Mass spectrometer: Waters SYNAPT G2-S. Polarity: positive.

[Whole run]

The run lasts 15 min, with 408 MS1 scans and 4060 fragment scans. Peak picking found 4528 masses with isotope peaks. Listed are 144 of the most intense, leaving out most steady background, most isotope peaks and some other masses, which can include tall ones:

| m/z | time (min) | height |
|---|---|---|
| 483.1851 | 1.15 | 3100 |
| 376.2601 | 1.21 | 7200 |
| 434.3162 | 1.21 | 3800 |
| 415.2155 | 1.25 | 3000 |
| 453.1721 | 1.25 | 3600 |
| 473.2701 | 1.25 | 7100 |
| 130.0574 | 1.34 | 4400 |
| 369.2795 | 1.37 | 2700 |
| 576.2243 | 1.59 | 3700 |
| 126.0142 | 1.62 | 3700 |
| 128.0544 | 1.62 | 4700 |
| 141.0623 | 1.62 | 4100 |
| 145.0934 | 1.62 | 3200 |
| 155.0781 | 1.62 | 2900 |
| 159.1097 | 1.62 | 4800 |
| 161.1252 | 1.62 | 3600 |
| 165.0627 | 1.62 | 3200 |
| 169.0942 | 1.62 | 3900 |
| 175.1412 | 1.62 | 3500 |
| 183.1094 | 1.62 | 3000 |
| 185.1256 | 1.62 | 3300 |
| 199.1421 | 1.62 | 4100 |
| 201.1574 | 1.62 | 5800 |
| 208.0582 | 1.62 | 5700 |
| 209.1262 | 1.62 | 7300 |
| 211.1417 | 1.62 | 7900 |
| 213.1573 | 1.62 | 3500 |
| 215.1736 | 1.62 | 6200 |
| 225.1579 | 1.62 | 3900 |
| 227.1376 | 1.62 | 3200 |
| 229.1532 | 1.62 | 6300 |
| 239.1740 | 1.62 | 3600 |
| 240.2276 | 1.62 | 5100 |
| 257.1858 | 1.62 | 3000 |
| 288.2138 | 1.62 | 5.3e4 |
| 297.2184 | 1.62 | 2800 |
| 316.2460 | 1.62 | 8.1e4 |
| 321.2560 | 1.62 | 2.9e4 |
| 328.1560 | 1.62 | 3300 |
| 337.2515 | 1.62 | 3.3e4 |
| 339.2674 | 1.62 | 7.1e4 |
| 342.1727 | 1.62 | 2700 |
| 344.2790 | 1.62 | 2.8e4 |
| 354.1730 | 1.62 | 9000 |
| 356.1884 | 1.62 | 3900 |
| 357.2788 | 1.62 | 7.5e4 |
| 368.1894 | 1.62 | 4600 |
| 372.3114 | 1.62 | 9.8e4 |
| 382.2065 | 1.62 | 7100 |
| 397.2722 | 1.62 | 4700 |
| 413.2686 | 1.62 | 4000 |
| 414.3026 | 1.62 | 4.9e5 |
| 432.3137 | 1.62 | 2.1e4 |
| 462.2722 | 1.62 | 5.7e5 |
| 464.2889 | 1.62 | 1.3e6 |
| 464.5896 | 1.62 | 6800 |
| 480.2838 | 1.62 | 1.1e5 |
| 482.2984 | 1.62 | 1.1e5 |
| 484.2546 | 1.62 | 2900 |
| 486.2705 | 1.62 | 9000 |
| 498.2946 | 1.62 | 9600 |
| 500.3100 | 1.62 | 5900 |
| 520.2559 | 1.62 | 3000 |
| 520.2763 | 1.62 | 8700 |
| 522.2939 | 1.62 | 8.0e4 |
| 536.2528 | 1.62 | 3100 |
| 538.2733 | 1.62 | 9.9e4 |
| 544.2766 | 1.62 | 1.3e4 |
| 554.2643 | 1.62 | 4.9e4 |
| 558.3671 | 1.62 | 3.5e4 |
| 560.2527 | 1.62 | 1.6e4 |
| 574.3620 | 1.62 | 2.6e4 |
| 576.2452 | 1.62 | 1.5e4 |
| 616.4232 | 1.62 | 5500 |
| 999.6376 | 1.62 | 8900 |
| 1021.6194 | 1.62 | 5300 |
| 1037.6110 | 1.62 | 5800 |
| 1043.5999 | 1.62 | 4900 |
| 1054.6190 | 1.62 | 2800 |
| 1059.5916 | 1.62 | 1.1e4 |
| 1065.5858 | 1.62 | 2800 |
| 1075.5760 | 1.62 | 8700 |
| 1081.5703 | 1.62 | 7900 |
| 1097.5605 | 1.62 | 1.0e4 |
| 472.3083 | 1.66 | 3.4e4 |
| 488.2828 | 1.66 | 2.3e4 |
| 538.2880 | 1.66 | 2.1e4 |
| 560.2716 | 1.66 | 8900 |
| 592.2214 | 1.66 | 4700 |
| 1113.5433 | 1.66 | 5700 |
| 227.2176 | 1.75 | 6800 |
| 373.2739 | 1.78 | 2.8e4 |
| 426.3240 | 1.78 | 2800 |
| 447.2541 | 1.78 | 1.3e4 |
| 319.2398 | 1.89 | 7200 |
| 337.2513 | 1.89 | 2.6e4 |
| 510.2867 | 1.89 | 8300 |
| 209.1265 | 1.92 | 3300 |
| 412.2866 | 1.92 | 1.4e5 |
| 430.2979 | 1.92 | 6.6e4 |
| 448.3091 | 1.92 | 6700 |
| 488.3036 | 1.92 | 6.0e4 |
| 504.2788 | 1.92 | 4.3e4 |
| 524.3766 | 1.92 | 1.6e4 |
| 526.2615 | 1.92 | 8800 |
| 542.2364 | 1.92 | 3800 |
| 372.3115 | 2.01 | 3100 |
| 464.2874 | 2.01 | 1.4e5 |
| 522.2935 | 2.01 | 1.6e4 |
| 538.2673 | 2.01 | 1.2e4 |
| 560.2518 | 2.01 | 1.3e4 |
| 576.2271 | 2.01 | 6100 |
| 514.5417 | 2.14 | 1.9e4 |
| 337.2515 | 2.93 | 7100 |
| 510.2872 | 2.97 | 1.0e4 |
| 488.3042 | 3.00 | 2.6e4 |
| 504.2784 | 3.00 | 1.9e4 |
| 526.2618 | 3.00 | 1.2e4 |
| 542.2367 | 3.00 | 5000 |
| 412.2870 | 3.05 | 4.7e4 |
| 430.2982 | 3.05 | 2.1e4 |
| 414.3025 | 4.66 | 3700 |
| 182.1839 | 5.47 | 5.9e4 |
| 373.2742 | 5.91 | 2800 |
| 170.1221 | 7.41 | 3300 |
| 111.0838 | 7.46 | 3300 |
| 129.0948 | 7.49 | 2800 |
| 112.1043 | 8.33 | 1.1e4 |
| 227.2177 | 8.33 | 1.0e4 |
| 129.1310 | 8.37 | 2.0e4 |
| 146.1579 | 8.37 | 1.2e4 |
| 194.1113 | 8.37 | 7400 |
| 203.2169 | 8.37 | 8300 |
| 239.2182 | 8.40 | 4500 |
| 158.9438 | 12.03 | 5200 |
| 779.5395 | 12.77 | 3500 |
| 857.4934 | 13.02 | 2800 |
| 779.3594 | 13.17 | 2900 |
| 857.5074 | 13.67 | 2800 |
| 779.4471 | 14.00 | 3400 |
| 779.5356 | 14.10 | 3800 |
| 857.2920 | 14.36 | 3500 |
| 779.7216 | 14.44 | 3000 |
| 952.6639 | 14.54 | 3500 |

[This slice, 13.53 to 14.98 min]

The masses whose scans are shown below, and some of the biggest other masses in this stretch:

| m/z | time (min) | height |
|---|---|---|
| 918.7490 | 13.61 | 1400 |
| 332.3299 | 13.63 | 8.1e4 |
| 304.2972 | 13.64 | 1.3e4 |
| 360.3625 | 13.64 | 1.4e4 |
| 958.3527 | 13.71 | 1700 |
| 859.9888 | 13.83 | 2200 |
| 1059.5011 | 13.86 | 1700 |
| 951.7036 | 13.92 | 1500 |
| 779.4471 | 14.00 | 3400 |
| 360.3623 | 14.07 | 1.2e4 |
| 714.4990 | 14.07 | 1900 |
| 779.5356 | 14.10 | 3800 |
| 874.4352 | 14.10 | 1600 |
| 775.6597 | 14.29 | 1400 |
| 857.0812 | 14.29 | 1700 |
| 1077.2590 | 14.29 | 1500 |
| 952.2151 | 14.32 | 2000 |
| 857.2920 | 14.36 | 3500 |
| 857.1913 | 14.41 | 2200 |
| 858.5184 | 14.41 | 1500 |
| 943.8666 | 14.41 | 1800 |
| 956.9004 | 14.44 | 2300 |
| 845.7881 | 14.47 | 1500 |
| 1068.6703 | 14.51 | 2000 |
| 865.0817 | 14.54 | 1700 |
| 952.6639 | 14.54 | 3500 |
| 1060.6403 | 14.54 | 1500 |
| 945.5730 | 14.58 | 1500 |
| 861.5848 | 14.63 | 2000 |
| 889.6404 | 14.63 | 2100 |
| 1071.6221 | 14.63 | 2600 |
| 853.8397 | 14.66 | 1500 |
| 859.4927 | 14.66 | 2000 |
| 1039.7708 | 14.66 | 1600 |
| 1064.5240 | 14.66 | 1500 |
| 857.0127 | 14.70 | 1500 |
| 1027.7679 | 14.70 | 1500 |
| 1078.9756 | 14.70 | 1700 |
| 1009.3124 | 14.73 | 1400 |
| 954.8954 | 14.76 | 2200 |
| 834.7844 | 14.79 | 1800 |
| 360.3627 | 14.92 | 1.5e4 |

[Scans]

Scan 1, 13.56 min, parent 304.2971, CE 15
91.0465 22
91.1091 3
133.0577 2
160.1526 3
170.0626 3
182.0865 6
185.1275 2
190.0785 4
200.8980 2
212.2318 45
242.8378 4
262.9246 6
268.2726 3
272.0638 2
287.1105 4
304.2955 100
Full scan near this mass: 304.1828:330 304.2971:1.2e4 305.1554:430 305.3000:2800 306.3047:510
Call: Ion formula C21H38N+; adduct and structure open. A better scan would help confirm this.

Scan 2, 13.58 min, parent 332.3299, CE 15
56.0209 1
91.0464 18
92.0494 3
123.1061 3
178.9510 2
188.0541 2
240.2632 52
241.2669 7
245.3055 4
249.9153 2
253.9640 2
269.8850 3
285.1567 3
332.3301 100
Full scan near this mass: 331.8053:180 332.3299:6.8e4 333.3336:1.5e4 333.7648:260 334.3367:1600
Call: Tentative composition C23H42N+. This spectrum alone may not be enough to confirm it.

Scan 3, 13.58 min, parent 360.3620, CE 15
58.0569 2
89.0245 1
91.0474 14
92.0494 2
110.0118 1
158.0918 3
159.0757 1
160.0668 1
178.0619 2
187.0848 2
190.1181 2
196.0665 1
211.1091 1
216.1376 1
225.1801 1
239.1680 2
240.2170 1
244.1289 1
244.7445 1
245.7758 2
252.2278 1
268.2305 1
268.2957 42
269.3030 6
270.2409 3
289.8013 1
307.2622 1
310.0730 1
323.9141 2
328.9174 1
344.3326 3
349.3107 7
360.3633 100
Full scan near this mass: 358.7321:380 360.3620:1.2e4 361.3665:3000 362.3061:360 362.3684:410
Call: [M]+ of C25H46N; a weak lead is Cetalkonium, CCCCCCCCCCCCCCCC[N+](C)(C)Cc1ccccc1 or something close to it. Confidence 0.63.
Peak assignments:
  360.3633 C25H46N+ (precursor)
  344.3326 C24H42N+
  268.2957 C18H38N+

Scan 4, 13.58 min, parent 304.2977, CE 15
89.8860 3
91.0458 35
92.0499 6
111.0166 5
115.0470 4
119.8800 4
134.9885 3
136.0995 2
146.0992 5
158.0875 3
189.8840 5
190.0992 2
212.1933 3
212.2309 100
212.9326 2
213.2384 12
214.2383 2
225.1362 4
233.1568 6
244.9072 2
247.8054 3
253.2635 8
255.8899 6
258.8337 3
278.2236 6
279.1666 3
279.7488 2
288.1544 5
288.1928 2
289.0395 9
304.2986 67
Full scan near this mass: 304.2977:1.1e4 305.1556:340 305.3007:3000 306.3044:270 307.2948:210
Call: Ion formula C21H38N+; adduct and structure open. A better scan would help confirm this. Some main peaks are unassigned, so the spectrum may be mixed.

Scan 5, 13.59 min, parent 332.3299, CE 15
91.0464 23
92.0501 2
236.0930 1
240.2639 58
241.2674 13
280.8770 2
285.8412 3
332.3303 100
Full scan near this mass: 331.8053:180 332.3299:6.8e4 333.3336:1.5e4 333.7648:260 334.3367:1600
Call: Tentative composition C23H42N+. This spectrum alone may not be enough to confirm it.

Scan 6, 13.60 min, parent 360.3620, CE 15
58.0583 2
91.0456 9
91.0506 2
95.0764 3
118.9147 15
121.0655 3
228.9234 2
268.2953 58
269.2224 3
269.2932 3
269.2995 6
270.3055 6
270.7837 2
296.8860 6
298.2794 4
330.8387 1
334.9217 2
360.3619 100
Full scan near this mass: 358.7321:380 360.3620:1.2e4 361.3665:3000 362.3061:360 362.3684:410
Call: Tentative composition C25H46N+.

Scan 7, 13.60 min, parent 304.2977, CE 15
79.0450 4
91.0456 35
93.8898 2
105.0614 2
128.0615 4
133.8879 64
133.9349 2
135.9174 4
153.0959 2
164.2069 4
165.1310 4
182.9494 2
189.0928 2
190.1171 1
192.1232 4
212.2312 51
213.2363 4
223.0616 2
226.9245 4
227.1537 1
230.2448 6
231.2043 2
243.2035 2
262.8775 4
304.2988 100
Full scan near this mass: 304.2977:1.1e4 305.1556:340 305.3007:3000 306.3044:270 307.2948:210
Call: Ion formula C21H38N+; adduct and structure open. A better scan would help confirm this. Some main peaks are unassigned, so the spectrum may be mixed.

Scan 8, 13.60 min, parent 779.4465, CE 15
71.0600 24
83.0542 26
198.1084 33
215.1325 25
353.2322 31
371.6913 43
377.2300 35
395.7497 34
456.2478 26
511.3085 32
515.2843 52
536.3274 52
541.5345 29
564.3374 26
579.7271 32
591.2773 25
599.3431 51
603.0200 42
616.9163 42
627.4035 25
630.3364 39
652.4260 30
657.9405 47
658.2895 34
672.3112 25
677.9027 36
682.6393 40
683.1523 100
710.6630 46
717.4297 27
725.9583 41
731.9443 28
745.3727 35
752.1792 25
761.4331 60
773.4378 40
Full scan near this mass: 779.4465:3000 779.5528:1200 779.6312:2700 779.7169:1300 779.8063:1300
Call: Losses from the precursor: H2O to 761.4331. Formula: undetermined. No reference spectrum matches. The spectrum may be mixed.

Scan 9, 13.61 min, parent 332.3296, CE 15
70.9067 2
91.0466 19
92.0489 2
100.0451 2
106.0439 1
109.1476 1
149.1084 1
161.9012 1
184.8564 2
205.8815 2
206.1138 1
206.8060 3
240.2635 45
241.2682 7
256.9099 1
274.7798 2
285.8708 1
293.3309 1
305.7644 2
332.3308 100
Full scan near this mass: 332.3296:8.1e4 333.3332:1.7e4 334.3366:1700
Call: Tentative composition C23H42N+. This spectrum alone may not be enough to confirm it.

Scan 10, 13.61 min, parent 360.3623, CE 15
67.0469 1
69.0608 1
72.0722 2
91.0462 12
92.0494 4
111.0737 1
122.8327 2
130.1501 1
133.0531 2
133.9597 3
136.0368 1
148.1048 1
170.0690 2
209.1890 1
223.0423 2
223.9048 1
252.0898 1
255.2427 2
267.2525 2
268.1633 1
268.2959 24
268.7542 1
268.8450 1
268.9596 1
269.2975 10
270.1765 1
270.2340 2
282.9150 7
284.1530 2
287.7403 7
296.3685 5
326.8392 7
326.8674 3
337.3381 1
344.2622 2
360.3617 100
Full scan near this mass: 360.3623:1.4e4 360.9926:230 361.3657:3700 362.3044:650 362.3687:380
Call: [M]+ of C25H46N; a weak lead is Cetalkonium, CCCCCCCCCCCCCCCC[N+](C)(C)Cc1ccccc1 or something close to it.

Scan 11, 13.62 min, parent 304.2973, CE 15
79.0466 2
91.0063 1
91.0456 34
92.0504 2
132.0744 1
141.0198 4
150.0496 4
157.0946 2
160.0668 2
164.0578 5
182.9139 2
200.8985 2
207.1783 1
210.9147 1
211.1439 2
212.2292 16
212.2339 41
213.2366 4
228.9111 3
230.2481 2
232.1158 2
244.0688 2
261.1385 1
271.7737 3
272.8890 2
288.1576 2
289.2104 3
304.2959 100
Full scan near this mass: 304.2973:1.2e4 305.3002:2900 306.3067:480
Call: Ion formula C21H38N+; adduct and structure open. A better scan would help confirm this.

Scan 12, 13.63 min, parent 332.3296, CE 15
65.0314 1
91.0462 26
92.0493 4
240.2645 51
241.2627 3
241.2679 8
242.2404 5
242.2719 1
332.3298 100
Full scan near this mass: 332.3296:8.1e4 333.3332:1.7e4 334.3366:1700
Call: Tentative composition C23H42N+. This spectrum alone may not be enough to confirm it.

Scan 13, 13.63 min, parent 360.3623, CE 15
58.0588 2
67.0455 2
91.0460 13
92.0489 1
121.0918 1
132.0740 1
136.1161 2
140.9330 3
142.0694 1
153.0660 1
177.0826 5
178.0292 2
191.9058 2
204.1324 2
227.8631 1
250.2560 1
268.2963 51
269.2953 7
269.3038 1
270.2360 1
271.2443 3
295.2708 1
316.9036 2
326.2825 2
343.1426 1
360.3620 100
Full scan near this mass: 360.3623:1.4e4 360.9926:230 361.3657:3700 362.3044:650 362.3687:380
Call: [M]+ of C25H46N; a weak lead is Cetalkonium, CCCCCCCCCCCCCCCC[N+](C)(C)Cc1ccccc1 or something close to it. A better scan would help confirm this. Confidence 0.53.
Peak assignments:
  360.3620 C25H46N+ (precursor)
  268.2963 C18H38N+

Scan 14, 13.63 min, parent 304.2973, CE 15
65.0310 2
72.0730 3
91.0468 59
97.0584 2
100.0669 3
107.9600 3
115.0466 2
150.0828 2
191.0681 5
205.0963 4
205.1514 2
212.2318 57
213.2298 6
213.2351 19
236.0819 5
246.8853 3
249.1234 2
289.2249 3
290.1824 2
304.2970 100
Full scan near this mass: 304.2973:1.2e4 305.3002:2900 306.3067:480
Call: Ion formula C21H38N+; adduct and structure open. A better scan would help confirm this. Some main peaks are unassigned, so the spectrum may be mixed.

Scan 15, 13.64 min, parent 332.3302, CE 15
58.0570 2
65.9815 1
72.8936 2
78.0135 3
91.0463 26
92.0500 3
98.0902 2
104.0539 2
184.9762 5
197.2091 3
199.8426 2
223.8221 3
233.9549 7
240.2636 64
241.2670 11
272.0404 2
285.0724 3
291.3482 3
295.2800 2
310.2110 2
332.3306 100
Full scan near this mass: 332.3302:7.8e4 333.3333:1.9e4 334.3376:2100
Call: Tentative composition C23H42N+. This spectrum alone may not be enough to confirm it. Some main peaks are unassigned, so the spectrum may be mixed.

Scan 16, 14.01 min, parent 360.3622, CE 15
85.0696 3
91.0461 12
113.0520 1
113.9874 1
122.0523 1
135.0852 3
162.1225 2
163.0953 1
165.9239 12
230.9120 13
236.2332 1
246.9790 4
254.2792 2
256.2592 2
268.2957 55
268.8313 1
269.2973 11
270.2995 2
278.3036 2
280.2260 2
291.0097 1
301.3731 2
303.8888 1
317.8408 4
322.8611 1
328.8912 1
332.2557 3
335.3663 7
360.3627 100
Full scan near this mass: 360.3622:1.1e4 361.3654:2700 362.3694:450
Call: [M]+ of C25H46N; a weak lead is Cetalkonium, CCCCCCCCCCCCCCCC[N+](C)(C)Cc1ccccc1 or something close to it.

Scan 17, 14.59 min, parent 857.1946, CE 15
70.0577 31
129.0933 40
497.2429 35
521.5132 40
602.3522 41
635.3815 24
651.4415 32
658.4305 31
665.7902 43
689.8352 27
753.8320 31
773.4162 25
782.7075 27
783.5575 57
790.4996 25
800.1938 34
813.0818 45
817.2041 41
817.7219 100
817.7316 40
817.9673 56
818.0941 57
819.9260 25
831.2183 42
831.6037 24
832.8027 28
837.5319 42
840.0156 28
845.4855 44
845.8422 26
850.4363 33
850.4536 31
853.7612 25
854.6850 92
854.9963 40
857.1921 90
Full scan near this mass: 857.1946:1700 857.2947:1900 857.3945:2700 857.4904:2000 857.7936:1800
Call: Likely multiply charged ion. This ion alone may not settle the call. Confidence 0.90. The spectrum may be mixed.

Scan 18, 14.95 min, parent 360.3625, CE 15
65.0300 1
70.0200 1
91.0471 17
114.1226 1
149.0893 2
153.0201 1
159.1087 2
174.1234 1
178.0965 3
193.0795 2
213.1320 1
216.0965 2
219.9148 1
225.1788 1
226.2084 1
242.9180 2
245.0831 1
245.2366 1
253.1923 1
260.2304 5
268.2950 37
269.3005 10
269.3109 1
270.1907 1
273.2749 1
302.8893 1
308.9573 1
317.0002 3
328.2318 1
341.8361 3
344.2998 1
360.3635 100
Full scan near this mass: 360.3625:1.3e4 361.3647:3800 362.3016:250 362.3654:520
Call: Tentative composition C25H46N+. A better scan would help confirm this.

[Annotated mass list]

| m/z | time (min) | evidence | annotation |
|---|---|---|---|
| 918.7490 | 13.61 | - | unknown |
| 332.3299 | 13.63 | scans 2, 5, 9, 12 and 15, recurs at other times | tentatively C23H42N+ (perhaps background, or a peak's tail) |
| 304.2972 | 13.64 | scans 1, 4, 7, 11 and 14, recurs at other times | probably C21H38N+ (perhaps background, or a peak's tail) |
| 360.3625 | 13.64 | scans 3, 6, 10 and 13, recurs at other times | tentatively Cetalkonium or an isomer, C25H46N [M]+, usually a lab contaminant (perhaps background, or a peak's tail) |
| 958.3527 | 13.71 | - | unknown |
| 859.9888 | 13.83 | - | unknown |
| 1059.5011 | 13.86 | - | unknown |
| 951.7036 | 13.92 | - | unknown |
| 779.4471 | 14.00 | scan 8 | unknown |
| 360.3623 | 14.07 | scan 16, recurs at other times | tentatively Cetalkonium or an isomer, C25H46N [M]+, usually a lab contaminant (perhaps background, or a peak's tail) |
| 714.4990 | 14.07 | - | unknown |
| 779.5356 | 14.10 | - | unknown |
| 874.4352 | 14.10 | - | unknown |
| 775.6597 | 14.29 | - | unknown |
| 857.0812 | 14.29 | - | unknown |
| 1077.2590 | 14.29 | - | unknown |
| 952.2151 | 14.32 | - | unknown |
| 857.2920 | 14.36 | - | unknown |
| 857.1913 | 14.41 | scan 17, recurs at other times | probably a multiply charged ion (perhaps background, or a peak's tail) |
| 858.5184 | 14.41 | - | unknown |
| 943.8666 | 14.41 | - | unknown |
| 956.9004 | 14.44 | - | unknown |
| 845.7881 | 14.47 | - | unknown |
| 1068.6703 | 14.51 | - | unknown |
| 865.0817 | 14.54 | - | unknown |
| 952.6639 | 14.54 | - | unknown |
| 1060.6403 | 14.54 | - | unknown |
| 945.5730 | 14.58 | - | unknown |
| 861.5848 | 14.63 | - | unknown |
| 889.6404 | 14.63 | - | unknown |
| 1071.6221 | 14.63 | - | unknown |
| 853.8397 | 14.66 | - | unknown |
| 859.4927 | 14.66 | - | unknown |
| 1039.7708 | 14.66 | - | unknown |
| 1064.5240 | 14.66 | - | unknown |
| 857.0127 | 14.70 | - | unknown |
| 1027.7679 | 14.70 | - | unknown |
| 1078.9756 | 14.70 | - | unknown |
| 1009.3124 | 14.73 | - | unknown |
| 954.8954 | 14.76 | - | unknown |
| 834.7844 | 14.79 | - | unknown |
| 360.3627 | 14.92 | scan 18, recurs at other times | tentatively C25H46N+ (perhaps background, or a peak's tail) |